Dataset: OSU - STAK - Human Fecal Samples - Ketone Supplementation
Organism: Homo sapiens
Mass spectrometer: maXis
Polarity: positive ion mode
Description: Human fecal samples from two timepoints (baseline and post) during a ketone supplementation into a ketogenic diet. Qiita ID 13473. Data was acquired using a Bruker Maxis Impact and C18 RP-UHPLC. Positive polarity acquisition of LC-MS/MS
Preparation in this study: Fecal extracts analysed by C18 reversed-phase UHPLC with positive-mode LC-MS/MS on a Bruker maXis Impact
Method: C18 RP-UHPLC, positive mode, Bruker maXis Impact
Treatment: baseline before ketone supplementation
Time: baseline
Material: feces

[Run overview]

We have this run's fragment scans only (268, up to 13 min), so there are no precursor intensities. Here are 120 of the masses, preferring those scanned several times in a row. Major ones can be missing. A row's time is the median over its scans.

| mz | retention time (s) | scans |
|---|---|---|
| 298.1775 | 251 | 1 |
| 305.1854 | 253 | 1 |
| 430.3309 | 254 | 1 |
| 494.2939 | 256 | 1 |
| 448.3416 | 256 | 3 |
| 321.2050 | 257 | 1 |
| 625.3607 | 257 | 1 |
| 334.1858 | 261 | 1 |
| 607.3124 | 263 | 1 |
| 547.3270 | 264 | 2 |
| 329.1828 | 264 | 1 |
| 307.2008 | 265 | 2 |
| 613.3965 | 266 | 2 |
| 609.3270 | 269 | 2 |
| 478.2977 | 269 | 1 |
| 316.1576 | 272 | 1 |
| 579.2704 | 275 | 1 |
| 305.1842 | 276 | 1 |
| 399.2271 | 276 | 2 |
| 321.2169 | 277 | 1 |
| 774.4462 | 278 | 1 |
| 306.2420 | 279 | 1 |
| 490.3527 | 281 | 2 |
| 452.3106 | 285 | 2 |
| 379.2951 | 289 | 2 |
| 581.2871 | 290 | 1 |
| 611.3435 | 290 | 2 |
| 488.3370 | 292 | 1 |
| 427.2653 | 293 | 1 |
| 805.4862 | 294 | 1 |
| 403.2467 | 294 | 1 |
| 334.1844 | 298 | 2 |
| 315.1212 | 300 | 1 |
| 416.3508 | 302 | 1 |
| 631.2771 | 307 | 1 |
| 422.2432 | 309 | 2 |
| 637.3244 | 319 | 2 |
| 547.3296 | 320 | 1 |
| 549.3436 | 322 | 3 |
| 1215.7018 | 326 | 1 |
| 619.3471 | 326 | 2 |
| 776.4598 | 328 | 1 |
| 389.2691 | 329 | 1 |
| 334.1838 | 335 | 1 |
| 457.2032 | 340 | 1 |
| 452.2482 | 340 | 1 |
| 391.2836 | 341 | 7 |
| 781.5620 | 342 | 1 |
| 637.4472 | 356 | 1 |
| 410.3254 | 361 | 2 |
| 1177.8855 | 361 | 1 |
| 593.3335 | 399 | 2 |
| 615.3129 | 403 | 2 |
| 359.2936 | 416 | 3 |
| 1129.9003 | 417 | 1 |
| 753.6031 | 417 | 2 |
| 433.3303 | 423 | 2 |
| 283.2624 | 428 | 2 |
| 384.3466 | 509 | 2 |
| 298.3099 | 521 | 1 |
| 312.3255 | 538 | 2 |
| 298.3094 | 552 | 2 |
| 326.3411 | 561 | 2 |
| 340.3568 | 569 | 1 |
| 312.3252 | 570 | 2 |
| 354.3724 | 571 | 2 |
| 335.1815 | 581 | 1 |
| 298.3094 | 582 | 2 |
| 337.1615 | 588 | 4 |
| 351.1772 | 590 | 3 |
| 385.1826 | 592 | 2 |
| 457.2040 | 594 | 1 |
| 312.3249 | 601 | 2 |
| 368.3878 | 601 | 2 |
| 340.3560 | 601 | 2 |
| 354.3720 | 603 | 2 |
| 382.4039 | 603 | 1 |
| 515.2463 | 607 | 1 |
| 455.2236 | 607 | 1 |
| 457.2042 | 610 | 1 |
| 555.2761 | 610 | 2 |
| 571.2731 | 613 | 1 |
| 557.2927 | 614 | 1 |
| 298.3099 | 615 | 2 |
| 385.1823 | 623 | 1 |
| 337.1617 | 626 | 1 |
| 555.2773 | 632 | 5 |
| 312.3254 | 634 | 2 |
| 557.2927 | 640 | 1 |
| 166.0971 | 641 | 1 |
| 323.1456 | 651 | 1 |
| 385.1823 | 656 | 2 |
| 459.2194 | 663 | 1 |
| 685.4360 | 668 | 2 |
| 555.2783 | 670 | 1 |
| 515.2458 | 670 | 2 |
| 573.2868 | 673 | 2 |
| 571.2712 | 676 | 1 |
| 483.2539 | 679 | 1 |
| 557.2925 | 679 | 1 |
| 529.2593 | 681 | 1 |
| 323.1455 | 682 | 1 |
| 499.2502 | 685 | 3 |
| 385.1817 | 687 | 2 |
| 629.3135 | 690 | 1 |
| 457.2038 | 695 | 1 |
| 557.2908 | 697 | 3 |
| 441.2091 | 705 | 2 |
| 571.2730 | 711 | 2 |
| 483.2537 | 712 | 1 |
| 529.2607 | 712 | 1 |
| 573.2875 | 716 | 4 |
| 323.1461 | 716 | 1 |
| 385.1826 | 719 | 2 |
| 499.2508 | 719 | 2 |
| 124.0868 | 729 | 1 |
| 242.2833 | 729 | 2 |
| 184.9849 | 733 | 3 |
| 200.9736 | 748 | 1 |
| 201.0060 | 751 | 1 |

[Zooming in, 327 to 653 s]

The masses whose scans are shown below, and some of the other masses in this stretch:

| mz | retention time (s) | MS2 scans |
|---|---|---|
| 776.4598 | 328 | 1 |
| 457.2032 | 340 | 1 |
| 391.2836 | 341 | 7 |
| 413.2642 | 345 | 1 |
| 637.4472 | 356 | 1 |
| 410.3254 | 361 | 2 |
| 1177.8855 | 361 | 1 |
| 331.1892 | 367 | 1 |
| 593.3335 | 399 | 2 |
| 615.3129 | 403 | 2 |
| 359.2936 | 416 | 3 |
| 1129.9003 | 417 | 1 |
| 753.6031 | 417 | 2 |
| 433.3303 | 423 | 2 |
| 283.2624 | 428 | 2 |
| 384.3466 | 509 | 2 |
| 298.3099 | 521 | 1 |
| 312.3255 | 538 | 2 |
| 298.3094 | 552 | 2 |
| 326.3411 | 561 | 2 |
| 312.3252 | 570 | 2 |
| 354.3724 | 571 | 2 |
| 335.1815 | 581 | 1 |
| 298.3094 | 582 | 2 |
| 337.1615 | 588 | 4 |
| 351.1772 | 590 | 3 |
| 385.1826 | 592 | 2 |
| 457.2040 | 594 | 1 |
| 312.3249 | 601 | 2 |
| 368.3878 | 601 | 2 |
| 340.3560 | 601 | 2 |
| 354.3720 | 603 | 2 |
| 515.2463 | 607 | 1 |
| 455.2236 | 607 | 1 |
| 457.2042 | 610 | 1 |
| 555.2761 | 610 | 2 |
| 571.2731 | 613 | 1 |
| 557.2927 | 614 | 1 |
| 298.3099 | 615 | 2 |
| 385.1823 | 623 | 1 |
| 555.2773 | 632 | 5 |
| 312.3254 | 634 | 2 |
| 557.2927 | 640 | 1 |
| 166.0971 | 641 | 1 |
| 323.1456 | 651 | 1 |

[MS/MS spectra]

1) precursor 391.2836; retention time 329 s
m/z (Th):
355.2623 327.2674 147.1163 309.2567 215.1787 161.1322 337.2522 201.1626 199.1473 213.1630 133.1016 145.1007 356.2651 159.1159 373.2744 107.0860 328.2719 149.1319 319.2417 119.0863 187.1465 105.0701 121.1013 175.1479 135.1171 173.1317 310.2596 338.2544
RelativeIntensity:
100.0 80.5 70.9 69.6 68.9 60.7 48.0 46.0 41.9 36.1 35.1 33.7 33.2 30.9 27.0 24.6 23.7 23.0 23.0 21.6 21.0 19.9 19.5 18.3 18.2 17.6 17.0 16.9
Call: Level 2: 12-Ketolithocholic acid | C24H38O4 | [M+H]+ | CC(CCC(=O)O)C1CCC2C3CCC4CC(O)CCC4(C)C3CC(=O)C12C. Class: Steroids and steroid derivatives.
Peaks:
  m/z 105.0701 C8H9+
  m/z 107.0860 C8H11+
  m/z 119.0863 C9H11+
  m/z 121.1013 C9H13+
  m/z 133.1016 C10H13+
  m/z 135.1171 C10H15+
  m/z 145.1007 C11H13+
  m/z 147.1163 C11H15+
  m/z 149.1319 C11H17+
  m/z 159.1159 C12H15+
  m/z 161.1322 C12H17+
  m/z 173.1317 C13H17+
  m/z 175.1479 C13H19+
  m/z 199.1473 C15H19+
  m/z 201.1626 C15H21+
  m/z 213.1630 C16H21+
  m/z 215.1787 C16H23+
  m/z 309.2567 C23H33+
  m/z 319.2417 C24H31+
  m/z 327.2674 C23H35O+
  m/z 337.2522 C24H33O+
  m/z 355.2623 C24H35O2+
  m/z 373.2744 C24H37O3+

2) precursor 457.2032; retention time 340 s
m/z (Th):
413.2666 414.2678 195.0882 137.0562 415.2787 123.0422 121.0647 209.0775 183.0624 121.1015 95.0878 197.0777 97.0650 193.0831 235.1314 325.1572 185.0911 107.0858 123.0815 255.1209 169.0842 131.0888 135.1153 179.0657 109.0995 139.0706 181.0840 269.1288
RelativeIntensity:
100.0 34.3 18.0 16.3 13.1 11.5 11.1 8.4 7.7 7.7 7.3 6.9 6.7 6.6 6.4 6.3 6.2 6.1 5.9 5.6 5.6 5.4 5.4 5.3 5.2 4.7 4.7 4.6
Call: Small ions: 121.1015 C9H13+, 121.0647 C8H9O+, 107.0858 C8H11+, 97.0650 C6H9O+.

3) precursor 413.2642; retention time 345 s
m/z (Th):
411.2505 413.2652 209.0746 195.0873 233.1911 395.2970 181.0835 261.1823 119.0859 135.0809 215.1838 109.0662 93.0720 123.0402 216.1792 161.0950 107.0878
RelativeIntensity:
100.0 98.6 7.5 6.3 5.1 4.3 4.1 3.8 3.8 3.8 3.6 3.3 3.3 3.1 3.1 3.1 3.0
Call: This mass peaks at the same time as that of scan 1, and the two masses fit one molecule, C24H38O4, as [M+H]+ there and [M+Na]+ here. So this ion is probably C24H38NaO4+.

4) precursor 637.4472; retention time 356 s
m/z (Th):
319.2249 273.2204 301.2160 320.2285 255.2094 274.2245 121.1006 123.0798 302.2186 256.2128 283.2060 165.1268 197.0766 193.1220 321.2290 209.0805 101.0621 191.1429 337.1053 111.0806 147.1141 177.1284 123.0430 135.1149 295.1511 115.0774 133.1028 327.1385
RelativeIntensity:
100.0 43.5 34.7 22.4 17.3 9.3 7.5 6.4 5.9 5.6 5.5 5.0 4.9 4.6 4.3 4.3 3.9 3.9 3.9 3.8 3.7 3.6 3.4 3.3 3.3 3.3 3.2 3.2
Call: Ion formula C40H61O6+; adduct and structure open.

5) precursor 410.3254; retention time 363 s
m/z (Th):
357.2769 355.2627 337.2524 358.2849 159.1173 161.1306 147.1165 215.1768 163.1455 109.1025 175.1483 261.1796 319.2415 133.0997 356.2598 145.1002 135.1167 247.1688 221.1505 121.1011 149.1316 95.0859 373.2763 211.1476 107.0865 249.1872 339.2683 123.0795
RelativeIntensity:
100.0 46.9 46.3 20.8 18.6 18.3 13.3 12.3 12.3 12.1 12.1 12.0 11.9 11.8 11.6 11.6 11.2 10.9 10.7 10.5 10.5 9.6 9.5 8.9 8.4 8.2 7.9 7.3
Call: [M+NH4]+ of C24H40O4; probably Deoxycholic acid, CC(CCC(=O)O)C1CCC2C3CCC4CC(O)CCC4(C)C3CC(O)C12C or a near isomer.

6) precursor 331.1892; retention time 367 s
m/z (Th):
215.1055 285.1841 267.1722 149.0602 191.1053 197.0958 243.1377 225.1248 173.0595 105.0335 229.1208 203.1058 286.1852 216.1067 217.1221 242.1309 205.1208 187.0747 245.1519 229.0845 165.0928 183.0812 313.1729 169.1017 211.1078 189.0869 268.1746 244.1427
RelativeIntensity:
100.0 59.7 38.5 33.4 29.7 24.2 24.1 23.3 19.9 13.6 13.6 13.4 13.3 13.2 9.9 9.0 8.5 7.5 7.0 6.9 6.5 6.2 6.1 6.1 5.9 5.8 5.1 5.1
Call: Tentatively Carnosol, CC(C)c1cc2c(c(O)c1O)C13CCCC(C)(C)C1CC2OC3=O (C20H26O4, [M+H]+). (p = 0.62). Likely class: Prenol lipids.
Possible structures for C20H26O4 [M+H]+ (probability):
  62% Carnosol, CC(C)c1cc2c(c(O)c1O)C13CCCC(C)(C)C1CC2OC3=O
  5% CC(C)c1cc2c(c(O)c1O)C1C3CCC(C)(C)C1CC2OC3=O
  4% CC(C)c1cc(O)c2c(c1O)C1CC3C(C)(C)CCCC23C(=O)O1
  3% CC(C)C1=CC(=O)C2=C(CCC3C(C)(C)CCCC23C(=O)O)C1=O
  26% something else
Peaks:
  m/z 105.0335 C7H5O+
  m/z 149.0602 C9H9O2+
  m/z 169.1017 C13H13+
  m/z 173.0595 C11H9O2+
  m/z 183.0812 C13H11O+
  m/z 187.0747 C12H11O2+
  m/z 197.0958 C14H13O+
  m/z 203.1058 C13H15O2+
  m/z 215.1055 C14H15O2+
  m/z 217.1221 C14H17O2+
  m/z 243.1377 C16H19O2+
  m/z 285.1841 C19H25O2+

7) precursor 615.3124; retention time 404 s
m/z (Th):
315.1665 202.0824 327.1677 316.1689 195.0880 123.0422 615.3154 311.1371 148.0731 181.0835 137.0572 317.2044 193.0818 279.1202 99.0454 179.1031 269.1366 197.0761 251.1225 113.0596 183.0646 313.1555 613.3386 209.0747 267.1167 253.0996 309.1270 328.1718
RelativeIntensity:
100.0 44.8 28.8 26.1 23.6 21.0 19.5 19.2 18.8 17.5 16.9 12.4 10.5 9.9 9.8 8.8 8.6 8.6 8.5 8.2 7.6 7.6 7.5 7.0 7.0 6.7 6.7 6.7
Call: Likely formula C33H44N4O6 ([M+Na]+, ion C33H44N4NaO6+). (p = 0.88). Likely class: Tetrapyrroles and derivatives. A better scan would help confirm this.
Possible structures for C33H44N4O6 [M+Na]+ (probability):
  12% C=CC1=C(C)C(Cc2[nH]c(CC3=C(CCC(=O)O)C(C)C(=CC4NC(=O)C(C)C4CC)N3)c(CCC(=O)O)c2C)NC1=O
  88% something else
Peaks:
  m/z 113.0596 C6H9O2+
  m/z 137.0572 C6H10NaO2+
  m/z 148.0731 C7H11NNaO+
  m/z 181.0835 C8H14NaO3+
  m/z 193.0818 C6H13N2O5+
  m/z 195.0880 C8H11N4O2+
  m/z 197.0761 C5H13N2O6+
  m/z 202.0824 C7H12N3O4+
  m/z 251.1225 C9H19N2O6+
  m/z 267.1167 C21H15+
  m/z 309.1270 C23H17O+
  m/z 311.1371 C16H20N2NaO3+
  m/z 317.2044 C13H30N2NaO5+
  m/z 327.1677 C17H24N2NaO3+
  m/z 615.3154 C33H44N4NaO6+ (precursor)

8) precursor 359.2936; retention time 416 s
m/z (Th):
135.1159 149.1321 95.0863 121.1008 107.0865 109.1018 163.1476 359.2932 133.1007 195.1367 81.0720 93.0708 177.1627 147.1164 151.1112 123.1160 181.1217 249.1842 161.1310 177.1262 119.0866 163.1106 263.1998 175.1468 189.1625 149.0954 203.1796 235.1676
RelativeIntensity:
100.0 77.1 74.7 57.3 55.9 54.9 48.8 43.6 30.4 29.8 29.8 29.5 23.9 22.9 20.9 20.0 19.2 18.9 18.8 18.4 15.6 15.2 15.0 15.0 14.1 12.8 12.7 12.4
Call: Tentatively Lithocholic acid, CC(CCC(=O)O)C1CCC2C3CCC4CC(O)CCC4(C)C3CCC12C (C24H40O3, [M+H-H2O]+). (p = 0.60). Likely class: Steroids and steroid derivatives.
Possible structures for C24H40O3 [M+H-H2O]+ (probability):
  60% Lithocholic acid, CC(CCC(=O)O)C1CCC2C3CCC4CC(O)CCC4(C)C3CCC12C
  4% CC(CCC(=O)O)C1CCC2C3CCC4CCCC(O)C4(C)C3CCC12C
  3% 7alpha-Hydroxy-5beta-cholan-24-oic Acid, CC(CCC(=O)O)C1CCC2C3C(O)CC4CCCCC4(C)C3CCC12C
  33% something else
Peaks:
  m/z 95.0863 C7H11+
  m/z 109.1018 C8H13+
  m/z 121.1008 C9H13+
  m/z 123.1160 C9H15+
  m/z 133.1007 C10H13+
  m/z 135.1159 C10H15+
  m/z 147.1164 C11H15+
  m/z 149.0954 C10H13O+
  m/z 149.1321 C11H17+
  m/z 151.1112 C10H15O+
  m/z 163.1106 C11H15O+
  m/z 163.1476 C12H19+
  m/z 177.1262 C12H17O+
  m/z 177.1627 C13H21+
  m/z 181.1217 C11H17O2+
  m/z 203.1796 C15H23+
  m/z 249.1842 C16H25O2+
  m/z 263.1998 C17H27O2+
  m/z 359.2932 C24H39O2+ (precursor)

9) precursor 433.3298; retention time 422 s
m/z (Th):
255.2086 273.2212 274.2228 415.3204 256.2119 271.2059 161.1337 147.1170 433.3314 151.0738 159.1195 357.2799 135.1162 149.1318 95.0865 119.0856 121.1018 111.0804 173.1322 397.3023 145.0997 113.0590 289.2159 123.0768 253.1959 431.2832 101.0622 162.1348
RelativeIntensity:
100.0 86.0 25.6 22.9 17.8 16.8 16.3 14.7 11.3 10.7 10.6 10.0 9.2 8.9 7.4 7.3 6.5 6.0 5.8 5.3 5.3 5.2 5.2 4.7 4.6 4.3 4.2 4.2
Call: Likely formula C27H44O4 ([M+H]+, ion C27H45O4+).

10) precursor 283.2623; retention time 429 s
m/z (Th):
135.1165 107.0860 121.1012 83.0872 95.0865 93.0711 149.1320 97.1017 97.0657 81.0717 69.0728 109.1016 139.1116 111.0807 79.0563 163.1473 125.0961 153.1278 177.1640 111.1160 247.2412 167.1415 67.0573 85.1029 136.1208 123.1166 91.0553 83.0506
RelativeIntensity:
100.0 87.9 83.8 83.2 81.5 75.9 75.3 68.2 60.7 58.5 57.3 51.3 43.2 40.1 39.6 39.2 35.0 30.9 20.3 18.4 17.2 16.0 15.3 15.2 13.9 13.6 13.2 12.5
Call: Likely formula C18H34O2 ([M+H]+, ion C18H35O2+). (p = 0.86). Likely class: Fatty Acyls.
Peaks:
  m/z 97.1017 C7H13+
  m/z 107.0860 C8H11+
  m/z 109.1016 C8H13+
  m/z 111.0807 C7H11O+
  m/z 111.1160 C8H15+
  m/z 121.1012 C9H13+
  m/z 123.1166 C9H15+
  m/z 125.0961 C8H13O+
  m/z 135.1165 C10H15+
  m/z 139.1116 C9H15O+
  m/z 149.1320 C11H17+
  m/z 153.1278 C10H17O+
  m/z 247.2412 C18H31+

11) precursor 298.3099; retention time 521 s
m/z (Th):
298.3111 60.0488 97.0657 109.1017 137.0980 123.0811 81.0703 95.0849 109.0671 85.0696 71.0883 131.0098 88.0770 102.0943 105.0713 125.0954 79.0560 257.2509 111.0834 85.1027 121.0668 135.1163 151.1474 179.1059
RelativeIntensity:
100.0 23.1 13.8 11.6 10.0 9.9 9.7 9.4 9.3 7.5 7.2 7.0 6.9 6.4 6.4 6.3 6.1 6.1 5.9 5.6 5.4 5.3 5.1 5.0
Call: Best ion formula, uncertain: C19H40NO+. A better scan would help confirm this.

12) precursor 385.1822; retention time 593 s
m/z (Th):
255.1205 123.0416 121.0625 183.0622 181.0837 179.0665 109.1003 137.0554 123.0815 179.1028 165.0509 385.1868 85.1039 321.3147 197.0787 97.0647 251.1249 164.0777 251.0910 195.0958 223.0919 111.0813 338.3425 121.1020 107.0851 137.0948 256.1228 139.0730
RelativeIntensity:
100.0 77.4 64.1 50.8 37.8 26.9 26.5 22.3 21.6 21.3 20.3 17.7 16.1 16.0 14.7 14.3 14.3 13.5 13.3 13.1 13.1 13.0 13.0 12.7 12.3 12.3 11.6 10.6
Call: Small ions: 109.1003 C8H13+, 107.0851 C8H11+, 97.0647 C6H9O+.

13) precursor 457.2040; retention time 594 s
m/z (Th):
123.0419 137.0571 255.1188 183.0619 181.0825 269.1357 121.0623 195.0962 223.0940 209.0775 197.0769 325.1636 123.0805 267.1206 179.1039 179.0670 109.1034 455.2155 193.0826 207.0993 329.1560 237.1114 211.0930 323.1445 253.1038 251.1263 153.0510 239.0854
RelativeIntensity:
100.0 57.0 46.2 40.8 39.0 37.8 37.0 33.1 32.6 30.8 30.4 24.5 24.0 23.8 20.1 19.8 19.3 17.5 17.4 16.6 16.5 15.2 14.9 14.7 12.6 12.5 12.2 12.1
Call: Precursor loses C5H8O4 to 325.1636. Small ions: 123.0805 C8H11O+.

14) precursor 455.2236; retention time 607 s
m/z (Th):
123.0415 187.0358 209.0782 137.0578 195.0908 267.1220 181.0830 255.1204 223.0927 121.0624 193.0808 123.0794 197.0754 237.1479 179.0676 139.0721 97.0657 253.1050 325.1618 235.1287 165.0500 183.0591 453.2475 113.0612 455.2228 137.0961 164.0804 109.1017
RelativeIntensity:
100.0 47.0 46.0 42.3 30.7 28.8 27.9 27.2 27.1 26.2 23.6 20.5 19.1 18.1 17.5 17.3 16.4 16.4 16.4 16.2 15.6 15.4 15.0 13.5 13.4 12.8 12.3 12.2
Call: Small ions: 137.0961 C9H13O+, 109.1017 C8H13+.

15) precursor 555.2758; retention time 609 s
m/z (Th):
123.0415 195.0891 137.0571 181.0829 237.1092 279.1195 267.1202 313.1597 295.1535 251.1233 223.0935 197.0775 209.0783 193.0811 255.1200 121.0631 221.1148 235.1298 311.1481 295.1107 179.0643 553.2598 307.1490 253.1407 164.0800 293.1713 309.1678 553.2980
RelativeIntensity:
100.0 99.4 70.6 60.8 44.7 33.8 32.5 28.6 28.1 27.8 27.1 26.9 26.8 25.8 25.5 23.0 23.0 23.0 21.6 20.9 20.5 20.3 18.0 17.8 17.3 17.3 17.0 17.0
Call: Not annotated.

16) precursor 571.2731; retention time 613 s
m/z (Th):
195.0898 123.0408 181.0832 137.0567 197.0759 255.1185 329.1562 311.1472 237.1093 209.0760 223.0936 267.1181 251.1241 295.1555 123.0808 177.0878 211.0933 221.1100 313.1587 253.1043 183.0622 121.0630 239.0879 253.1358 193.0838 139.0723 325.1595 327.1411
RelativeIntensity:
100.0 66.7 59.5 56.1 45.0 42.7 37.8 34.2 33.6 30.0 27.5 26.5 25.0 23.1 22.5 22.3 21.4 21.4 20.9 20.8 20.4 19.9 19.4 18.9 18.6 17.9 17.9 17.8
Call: Small ions: 123.0808 C8H11O+.

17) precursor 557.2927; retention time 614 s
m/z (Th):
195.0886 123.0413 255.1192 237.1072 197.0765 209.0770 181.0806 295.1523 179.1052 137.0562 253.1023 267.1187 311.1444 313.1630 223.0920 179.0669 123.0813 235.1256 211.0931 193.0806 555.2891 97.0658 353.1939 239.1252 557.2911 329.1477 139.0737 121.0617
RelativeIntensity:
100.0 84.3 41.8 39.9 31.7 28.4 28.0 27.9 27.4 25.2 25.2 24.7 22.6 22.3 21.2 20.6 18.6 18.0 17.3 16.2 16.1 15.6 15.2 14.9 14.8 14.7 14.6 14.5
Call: Not annotated.

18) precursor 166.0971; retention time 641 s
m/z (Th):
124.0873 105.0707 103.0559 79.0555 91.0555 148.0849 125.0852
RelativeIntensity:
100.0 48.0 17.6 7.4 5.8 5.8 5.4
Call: Best ion formula, uncertain: C8H12N3O+. The call may need more than this one scan. (p = 0.65).
Peaks:
  m/z 124.0873 C6H10N3+

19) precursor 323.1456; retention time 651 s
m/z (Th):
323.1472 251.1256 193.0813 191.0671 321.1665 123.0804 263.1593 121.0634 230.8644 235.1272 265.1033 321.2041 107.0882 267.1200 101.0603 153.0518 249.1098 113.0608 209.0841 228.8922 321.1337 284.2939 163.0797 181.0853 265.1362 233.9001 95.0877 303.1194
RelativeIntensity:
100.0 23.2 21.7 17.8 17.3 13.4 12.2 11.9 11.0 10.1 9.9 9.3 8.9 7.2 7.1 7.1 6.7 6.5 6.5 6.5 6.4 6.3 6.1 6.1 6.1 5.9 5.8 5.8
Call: Best ion formula, uncertain: C15H24NaO6+.

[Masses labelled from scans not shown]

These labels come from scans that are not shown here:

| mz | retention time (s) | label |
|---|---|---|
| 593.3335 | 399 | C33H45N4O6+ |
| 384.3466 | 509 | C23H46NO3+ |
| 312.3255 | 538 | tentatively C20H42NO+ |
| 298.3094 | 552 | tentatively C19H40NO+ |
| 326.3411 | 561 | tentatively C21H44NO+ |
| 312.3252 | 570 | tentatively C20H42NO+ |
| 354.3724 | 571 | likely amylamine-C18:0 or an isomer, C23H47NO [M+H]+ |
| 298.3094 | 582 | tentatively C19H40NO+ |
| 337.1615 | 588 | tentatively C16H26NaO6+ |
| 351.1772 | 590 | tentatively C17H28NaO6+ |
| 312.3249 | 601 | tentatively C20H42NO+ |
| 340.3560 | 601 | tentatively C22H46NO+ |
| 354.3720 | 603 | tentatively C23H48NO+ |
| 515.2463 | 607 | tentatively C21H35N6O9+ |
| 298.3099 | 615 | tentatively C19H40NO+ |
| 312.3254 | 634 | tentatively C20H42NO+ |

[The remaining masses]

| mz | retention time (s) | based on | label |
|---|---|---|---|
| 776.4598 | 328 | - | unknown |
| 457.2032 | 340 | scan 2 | unknown |
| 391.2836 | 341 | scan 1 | putatively 12-Ketolithocholic acid, C24H38O4 [M+H]+ |
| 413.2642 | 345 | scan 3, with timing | probably [M+Na]+ of the molecule that gives 391.2836 (putatively 12-Ketolithocholic acid) |
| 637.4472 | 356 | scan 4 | probably C40H61O6+ |
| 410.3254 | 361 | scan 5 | likely Deoxycholic acid or an isomer, C24H40O4 [M+NH4]+ |
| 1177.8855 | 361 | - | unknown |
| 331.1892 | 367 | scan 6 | tentatively Carnosol, C20H26O4 [M+H]+ |
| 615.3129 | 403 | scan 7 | probably C33H44N4O6 [M+Na]+ |
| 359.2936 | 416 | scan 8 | tentatively Lithocholic acid, C24H40O3 [M+H-H2O]+ |
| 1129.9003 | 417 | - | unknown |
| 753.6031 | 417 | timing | probably [2M+H]+ of the molecule that gives 359.2936 (tentatively Lithocholic acid) |
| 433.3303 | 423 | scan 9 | probably C27H44O4 [M+H]+ |
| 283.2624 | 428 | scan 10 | probably C18H34O2 [M+H]+ |
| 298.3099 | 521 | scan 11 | tentatively C19H40NO+ |
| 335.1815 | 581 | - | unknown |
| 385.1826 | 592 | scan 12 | unknown |
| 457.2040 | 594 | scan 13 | unknown |
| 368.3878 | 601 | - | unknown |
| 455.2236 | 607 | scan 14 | unknown |
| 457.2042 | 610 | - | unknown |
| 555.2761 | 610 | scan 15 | unknown |
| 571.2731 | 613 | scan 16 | unknown |
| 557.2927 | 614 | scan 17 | unknown |
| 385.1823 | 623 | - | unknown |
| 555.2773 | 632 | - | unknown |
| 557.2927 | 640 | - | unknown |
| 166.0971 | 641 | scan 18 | tentatively C8H12N3O+ |
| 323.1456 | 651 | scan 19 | tentatively C15H24NaO6+ |

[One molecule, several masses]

- At 341 s, 2 masses probably come from one molecule, putatively 12-Ketolithocholic acid (C24H38O4): 391.2836 [M+H]+ and 413.2642 [M+Na]+.
- At 416 s, 2 masses probably come from one molecule, tentatively Lithocholic acid (C24H40O3): 359.2936 [M+H-H2O]+ and 753.6031 [2M+H]+.